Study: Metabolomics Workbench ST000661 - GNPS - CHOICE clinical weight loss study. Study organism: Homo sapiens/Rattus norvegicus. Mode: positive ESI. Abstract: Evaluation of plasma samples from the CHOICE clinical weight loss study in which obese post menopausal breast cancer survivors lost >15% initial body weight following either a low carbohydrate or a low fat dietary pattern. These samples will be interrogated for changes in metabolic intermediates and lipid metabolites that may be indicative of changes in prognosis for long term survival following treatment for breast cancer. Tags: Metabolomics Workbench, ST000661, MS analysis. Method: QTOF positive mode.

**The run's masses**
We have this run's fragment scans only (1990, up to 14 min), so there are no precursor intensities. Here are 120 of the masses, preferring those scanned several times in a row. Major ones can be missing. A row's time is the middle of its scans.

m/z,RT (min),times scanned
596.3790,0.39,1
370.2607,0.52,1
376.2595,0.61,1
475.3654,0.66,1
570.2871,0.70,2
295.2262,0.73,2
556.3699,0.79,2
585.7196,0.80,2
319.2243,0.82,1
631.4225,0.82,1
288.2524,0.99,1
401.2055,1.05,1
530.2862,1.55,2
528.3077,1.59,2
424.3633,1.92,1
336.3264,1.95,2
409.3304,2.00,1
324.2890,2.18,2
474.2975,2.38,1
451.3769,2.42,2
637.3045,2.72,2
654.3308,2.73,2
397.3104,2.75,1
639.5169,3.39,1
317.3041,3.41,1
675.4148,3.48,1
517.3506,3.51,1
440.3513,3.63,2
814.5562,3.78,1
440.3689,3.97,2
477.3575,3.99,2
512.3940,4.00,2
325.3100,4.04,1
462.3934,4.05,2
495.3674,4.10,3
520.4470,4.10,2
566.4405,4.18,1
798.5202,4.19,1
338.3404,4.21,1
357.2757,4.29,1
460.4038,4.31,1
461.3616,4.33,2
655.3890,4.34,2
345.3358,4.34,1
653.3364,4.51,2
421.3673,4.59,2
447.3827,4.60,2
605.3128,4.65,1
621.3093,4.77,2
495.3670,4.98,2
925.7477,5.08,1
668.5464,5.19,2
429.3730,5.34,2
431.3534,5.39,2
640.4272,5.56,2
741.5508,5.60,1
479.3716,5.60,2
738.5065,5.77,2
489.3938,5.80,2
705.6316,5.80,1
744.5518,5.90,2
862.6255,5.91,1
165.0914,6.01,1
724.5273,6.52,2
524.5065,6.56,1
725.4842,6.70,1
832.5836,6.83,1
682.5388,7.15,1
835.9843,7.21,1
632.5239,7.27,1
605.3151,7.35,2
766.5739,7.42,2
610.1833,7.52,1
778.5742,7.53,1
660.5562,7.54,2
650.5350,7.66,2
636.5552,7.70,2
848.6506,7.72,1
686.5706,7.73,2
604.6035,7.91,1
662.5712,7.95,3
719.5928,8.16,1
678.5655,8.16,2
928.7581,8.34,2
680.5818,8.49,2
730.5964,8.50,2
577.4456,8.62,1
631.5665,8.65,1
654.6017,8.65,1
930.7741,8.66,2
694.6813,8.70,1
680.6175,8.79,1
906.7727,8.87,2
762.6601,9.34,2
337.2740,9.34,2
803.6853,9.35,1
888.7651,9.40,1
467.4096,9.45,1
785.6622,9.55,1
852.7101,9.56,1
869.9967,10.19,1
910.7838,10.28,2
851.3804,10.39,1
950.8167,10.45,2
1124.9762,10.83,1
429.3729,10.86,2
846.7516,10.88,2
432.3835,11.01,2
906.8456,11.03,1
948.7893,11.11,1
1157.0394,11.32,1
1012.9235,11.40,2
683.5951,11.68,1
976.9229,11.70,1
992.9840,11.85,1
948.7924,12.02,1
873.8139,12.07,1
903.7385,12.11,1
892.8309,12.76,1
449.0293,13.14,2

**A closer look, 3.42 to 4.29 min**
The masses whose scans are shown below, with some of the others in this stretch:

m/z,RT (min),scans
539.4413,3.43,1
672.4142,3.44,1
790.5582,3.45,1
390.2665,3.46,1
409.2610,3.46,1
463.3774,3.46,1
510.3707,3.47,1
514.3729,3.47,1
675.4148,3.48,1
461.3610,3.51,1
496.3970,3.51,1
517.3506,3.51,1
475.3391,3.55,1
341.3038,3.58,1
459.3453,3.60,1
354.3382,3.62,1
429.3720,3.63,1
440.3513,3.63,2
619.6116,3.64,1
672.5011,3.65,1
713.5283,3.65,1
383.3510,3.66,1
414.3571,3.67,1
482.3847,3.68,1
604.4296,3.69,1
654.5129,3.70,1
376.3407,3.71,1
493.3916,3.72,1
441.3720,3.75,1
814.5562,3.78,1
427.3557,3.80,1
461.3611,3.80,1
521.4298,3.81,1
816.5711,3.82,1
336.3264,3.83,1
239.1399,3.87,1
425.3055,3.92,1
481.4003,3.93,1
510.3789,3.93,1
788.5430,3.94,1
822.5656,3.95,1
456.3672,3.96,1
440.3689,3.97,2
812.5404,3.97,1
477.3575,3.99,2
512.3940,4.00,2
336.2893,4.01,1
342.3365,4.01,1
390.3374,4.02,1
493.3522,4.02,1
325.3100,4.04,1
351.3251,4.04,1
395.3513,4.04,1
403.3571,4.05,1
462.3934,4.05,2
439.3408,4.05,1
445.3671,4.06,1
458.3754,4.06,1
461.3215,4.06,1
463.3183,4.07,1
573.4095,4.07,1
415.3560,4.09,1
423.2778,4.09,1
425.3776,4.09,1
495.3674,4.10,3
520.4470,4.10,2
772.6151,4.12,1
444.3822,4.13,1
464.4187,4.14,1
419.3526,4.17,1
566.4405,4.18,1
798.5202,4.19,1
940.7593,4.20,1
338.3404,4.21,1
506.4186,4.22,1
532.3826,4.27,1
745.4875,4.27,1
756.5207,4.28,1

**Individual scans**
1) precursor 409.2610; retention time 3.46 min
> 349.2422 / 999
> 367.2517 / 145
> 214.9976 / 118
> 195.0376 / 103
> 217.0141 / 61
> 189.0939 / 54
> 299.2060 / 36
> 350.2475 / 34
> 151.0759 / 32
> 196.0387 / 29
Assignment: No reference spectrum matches. Tentative formulas, best first: C20H41O6S+, score 0.33. Precursor loses C2H2O to 367.2517, C2H4O2 to 349.2422.

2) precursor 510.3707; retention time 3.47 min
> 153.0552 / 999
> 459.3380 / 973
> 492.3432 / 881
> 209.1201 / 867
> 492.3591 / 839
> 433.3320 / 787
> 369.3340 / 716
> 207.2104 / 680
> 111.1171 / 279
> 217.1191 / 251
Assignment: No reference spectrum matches. No formula scored well. Low-mass fragments fit 153.0552 C8H9O3+, 111.1171 C8H15+.

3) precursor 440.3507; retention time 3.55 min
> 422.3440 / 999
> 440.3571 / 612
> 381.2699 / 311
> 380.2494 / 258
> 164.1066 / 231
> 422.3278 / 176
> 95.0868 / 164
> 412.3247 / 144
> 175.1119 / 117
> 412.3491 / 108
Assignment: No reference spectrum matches. No formula scored well.

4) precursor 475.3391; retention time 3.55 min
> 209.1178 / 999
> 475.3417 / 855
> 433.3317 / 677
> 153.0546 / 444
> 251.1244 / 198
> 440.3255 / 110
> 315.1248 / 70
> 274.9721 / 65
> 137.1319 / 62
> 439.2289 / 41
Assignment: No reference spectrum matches. Tentative formulas, best first: C27H48NaO5+, score 0.11. Precursor loses C2H2O to 433.3317. Low-mass fragments fit 137.1319 C10H17+.

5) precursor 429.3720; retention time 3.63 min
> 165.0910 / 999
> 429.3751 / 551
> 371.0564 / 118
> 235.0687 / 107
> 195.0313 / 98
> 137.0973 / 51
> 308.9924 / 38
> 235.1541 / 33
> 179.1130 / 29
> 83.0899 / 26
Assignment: Composition C29H49O2+; not identified further. (p = 0.95).
Annotated peaks: 137.0973 = C9H13O+ | 165.0910 = C10H13O2+ | 429.3751 = precursor

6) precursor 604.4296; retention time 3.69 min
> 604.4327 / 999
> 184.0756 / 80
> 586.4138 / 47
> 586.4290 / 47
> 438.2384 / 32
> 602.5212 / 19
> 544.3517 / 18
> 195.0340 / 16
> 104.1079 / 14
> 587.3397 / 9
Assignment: Likely the lipid LPC 24:2 (C32H62NO7P, [M+H]+).

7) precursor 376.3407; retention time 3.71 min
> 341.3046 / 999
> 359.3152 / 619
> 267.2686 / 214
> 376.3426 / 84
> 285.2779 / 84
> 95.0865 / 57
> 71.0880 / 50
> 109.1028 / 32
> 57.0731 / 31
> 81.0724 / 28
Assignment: Ion C21H46NO4+, likely [M+NH4]+ of C21H42O4; structure open. (p = 1.00).
Annotated peaks: 95.0865 = C7H11+ | 267.2686 = C18H35O+ | 285.2779 = C18H37O2+ | 341.3046 = C21H41O3+ | 359.3152 = C21H43O4+ | 376.3426 = precursor

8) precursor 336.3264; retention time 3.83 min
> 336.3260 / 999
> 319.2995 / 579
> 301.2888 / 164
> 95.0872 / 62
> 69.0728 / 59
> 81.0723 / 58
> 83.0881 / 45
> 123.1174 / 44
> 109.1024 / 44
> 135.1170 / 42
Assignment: Composition C22H42NO+; not identified further. (p = 0.99).
Annotated peaks: 123.1174 = C9H15+ | 135.1170 = C10H15+ | 301.2888 = C22H37+ | 319.2995 = C22H39O+ | 336.3260 = precursor

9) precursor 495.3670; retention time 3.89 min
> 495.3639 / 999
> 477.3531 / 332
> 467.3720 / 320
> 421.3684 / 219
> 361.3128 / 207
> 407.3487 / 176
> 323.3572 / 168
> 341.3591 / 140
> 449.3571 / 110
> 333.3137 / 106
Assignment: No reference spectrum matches. No formula scored well. Precursor loses CO to 467.3720, C2H2O3 to 421.3684, C6H10O5 to 333.3137.

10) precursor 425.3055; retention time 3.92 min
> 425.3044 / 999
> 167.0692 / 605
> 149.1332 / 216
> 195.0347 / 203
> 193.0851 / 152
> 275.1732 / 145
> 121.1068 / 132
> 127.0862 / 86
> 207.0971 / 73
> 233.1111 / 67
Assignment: Composition C28H41O3+; not identified further. A better scan would help confirm this.

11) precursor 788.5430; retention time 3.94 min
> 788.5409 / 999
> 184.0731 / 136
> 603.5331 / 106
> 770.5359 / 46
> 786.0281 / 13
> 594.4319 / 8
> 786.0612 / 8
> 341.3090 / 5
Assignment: Fragments are those of a phosphatidylserine. Mass fits PS 36:2, C42H78NO10P, as [M+H]+.
Annotated peaks: 594.4319 = C34H61NO5P+ | 603.5331 = C39H71O4+ | 770.5359 = C42H77NO9P+ | 788.5409 = precursor

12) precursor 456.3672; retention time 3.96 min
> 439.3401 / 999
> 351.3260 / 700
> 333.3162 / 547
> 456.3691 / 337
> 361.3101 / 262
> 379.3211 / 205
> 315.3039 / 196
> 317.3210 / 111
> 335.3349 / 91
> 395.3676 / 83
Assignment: Ion C26H50NO5+, likely [M+NH4]+ of C26H46O5; structure open. (p = 0.96).
Ranked candidates for C26H46O5 [M+NH4]+: CCCCCCCCCCCCCCCCCC=C1CC(CO)(COC(C)=O)OC1=O 0.46 | none of these 0.54
Annotated peaks: 315.3039 = C23H39+ | 317.3210 = C23H41+ | 333.3162 = C23H41O+ | 351.3260 = C23H43O2+ | 361.3101 = C24H41O2+ | 379.3211 = C24H43O3+ | 439.3401 = C26H47O5+ | 456.3691 = precursor

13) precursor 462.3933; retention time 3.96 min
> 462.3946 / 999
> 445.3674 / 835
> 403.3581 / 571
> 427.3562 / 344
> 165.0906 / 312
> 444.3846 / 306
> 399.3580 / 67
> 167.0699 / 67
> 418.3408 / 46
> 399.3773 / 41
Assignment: Composition C29H52NO3+; not identified further. (p = 0.98).
Annotated peaks: 165.0906 = C10H13O2+ | 167.0699 = C9H11O3+ | 403.3581 = C27H47O2+ | 427.3562 = C29H47O2+ | 444.3846 = C29H50NO2+ | 445.3674 = C29H49O3+ | 462.3946 = precursor

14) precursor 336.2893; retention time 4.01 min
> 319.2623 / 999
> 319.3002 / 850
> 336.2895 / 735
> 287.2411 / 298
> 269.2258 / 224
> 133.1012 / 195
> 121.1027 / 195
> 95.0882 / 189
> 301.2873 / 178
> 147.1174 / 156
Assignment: Composition C21H38NO2+; not identified further. A better scan would help confirm this.

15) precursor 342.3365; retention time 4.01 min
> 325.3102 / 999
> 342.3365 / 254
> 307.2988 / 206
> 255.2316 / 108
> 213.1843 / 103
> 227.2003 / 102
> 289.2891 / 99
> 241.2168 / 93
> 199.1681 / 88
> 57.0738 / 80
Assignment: Composition C21H44NO2+; not identified further. (p = 0.99).
Ranked candidates for C21H40O2 [M+NH4]+: 10-[(1R,2S)-2-octylcyclopropyl]decanoic acid, CCCCCCCCC1CC1CCCCCCCCCC(=O)O 0.10 | none of these 0.90
Annotated peaks: 213.1843 = C13H25O2+ | 227.2003 = C14H27O2+ | 241.2168 = C15H29O2+ | 255.2316 = C16H31O2+ | 289.2891 = C21H37+ | 307.2988 = C21H39O+ | 325.3102 = C21H41O2+ | 342.3365 = precursor

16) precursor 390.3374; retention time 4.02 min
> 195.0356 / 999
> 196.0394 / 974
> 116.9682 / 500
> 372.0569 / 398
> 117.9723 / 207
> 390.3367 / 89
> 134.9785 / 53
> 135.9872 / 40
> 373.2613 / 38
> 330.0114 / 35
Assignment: Tentative composition C25H44NO2+. Much of the strong signal is not assigned to this ion.

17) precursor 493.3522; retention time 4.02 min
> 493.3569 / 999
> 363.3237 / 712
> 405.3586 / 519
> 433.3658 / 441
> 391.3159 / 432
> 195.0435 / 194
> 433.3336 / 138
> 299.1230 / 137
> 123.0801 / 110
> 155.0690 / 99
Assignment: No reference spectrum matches. No formula scored well. Precursor loses C2H4O2 to 433.3336.

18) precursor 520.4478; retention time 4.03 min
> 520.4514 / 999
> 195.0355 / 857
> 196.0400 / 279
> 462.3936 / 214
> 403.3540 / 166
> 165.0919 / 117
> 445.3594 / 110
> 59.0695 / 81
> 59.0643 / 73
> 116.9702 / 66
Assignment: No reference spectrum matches. Tentative formulas, best first: C29H63NO4P+, score 0.08.

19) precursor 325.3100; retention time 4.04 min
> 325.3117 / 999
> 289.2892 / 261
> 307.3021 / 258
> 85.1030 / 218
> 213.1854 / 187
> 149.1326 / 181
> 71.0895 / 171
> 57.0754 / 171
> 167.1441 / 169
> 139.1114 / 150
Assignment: Composition C21H41O2+; not identified further.

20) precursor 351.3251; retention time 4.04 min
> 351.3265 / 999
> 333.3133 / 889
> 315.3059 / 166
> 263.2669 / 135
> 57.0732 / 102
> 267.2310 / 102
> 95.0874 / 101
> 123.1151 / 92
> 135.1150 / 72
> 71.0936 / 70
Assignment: Tentative composition C23H43O2+.

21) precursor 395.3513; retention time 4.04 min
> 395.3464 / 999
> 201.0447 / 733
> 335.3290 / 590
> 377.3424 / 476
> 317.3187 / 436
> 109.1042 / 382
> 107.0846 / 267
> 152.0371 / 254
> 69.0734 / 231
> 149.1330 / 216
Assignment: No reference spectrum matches. No formula scored well. Precursor loses H2O to 377.3424. Low-mass fragments fit 149.1330 C11H17+.

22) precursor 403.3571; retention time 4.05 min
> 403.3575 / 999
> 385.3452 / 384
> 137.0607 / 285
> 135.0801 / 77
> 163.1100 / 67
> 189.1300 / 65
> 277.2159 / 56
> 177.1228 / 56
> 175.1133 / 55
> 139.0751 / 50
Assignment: Composition C27H47O2+; not identified further. (p = 0.99).
Ranked candidates for C27H46O2 [M+H]+: 25-Hydroxycholesterol, CC(CCCC(C)(C)O)C1CCC2C3CC=C4CC(O)CCC4(C)C3CCC12C 0.28 | 20S-Hydroxycholesterol, CC(C)CCCC(C)(O)C1CCC2C3CC=C4CC(O)CCC4(C)C3CCC21C 0.09 | 5Alpha-Cholestan-3Beta-Ol-6-One, CC(C)CCCC(C)C1CCC2C3CC(=O)C4CC(O)CCC4(C)C3CCC12C 0.07 | CC(C)CCCC(C)C1CCC2C3CCC4(O)C(=O)CCCC4(C)C3CCC12C 0.05 | CC(C)CCCC(C)C1CCC2C3CC(=O)C4CCCC(O)C4(C)C3CCC12C 0.04 | none of these 0.47
Annotated peaks: 135.0801 = C9H11O+ | 137.0607 = C8H9O2+ | 139.0751 = C8H11O2+ | 277.2159 = C18H29O2+ | 385.3452 = C27H45O+ | 403.3575 = precursor

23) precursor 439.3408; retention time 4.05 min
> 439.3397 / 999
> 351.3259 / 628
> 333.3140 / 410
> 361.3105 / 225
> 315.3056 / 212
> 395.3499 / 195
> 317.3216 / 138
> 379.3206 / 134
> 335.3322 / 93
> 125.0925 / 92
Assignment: Ion C26H47O5+, likely [M+H]+ of C26H46O5; structure open. (p = 0.91).
Ranked candidates for C26H46O5 [M+H]+: CCCCCCCCCCCCCCCCCC=C1CC(CO)(COC(C)=O)OC1=O 0.46 | none of these 0.54
Annotated peaks: 315.3056 = C23H39+ | 317.3216 = C23H41+ | 333.3140 = C23H41O+ | 335.3322 = C23H43O+ | 351.3259 = C23H43O2+ | 361.3105 = C24H41O2+ | 379.3206 = C24H43O3+ | 439.3397 = precursor

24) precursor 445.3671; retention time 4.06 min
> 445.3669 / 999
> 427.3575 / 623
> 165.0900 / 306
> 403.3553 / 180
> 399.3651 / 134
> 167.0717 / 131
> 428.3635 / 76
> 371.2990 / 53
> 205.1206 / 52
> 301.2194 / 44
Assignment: Tentative composition C29H49O3+. A better scan would help confirm this. (p = 0.78).
Annotated peaks: 399.3651 = C28H47O+ | 427.3575 = C29H47O2+ | 445.3669 = precursor

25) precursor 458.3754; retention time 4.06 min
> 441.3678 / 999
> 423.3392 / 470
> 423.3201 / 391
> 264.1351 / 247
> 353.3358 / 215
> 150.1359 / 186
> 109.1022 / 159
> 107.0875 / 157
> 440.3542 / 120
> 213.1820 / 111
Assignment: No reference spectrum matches. No formula scored well. Precursor loses H2O + NH3 to 423.3392. Low-mass fragments fit 109.1022 C8H13+.

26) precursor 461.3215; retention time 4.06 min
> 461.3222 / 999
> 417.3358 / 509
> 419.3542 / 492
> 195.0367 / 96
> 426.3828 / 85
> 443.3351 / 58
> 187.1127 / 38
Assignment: Comes out with scan 23, and the two masses fit one molecule, C26H46O5, as [M+H]+ there and [M+Na]+ here. That would make the ion C26H46NaO5+.

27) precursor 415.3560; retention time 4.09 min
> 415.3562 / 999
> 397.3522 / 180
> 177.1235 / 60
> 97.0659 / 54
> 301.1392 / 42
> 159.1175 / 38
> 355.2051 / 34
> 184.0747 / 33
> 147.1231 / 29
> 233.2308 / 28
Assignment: Tentative composition C28H47O2+. A better scan would help confirm this.

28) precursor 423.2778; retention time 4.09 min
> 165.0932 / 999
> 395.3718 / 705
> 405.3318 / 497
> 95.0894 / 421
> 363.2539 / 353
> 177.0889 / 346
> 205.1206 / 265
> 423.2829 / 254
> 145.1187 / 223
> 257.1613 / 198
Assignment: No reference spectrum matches. No formula scored well.

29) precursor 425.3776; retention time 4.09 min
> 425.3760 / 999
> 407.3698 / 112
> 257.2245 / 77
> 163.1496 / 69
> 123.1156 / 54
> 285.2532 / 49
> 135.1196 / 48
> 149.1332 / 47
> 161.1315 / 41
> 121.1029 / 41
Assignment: Composition C30H49O+; not identified further.

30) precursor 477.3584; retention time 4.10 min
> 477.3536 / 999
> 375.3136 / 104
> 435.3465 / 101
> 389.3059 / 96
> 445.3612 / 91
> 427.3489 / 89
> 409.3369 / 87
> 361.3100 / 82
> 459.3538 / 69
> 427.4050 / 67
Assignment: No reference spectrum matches. No formula scored well.

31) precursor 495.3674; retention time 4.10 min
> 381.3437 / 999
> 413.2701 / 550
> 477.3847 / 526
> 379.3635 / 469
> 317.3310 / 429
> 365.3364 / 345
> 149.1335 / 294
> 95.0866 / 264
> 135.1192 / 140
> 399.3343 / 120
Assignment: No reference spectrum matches. No formula scored well. Low-mass fragments fit 149.1335 C11H17+, 95.0866 C7H11+.

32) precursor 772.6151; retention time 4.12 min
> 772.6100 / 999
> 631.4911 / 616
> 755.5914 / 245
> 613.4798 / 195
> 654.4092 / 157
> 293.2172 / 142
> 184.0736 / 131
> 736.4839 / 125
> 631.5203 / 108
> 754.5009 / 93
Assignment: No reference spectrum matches. No formula scored well. Precursor loses NH3 to 755.5914.

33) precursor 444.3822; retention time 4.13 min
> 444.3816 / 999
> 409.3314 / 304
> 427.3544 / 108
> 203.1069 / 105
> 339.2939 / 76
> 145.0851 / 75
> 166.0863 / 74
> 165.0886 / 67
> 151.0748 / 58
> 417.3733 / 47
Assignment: Tentative composition C29H50NO2+. A better scan would help confirm this.

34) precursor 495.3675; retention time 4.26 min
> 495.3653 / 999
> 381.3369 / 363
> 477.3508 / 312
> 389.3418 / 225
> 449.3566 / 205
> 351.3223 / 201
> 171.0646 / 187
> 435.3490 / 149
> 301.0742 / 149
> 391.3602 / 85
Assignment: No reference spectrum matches. No formula scored well. Precursor loses C2H4O2 to 435.3490.

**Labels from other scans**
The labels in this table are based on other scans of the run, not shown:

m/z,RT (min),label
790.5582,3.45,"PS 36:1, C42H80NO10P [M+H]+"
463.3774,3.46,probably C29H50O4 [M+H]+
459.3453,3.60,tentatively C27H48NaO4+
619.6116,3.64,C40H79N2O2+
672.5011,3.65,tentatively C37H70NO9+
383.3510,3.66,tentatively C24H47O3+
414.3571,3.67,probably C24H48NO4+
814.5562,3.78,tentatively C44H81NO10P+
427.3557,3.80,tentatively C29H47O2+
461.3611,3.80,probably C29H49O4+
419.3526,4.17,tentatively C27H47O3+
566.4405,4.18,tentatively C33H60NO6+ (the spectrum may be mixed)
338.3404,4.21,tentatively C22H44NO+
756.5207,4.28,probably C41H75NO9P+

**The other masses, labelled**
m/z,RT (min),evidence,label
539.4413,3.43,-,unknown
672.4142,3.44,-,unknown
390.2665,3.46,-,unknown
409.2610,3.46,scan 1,unknown
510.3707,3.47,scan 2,unknown
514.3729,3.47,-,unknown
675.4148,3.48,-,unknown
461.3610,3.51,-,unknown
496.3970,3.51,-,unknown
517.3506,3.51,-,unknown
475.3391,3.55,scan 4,unknown
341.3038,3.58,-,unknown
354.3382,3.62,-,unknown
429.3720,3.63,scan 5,C29H49O2+
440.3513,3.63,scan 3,unknown
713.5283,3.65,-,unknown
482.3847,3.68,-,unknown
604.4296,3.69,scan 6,"likely LPC 24:2, C32H62NO7P [M+H]+"
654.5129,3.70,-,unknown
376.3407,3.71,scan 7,probably C21H42O4 [M+NH4]+
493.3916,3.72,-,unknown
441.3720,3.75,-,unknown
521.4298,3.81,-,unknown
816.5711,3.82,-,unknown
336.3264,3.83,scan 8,C22H42NO+
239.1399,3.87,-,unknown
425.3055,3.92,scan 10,probably C28H41O3+
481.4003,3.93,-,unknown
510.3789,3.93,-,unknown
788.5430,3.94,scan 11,"PS 36:2, C42H78NO10P [M+H]+"
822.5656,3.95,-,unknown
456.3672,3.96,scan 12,probably C26H46O5 [M+NH4]+
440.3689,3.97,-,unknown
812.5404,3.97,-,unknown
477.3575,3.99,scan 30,unknown
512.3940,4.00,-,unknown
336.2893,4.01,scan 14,probably C21H38NO2+
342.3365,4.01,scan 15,C21H44NO2+
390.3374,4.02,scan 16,tentatively C25H44NO2+ (the spectrum may be mixed)
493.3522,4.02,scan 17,unknown
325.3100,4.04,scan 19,probably C21H41O2+
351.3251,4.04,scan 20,tentatively C23H43O2+
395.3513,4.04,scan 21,unknown
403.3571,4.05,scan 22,C27H47O2+
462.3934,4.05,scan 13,C29H52NO3+
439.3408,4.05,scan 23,probably C26H46O5 [M+H]+
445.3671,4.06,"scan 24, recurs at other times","tentatively C29H49O3+ (perhaps background, or a peak's tail)"
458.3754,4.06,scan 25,unknown
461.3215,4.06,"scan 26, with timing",probably [M+Na]+ of the molecule that gives 439.3408 (C26H46O5)
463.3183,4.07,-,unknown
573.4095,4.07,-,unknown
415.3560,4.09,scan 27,tentatively C28H47O2+
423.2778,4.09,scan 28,unknown
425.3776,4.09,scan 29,probably C30H49O+
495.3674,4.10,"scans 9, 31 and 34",unknown
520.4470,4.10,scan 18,unknown
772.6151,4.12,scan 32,unknown
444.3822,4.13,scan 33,tentatively C29H50NO2+
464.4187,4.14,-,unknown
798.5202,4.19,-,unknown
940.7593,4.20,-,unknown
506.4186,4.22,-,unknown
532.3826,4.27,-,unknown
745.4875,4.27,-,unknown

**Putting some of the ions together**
- At 4.05 min, 2 masses probably come from one molecule, C26H46O5: 439.3408 [M+H]+ and 461.3215 [M+Na]+.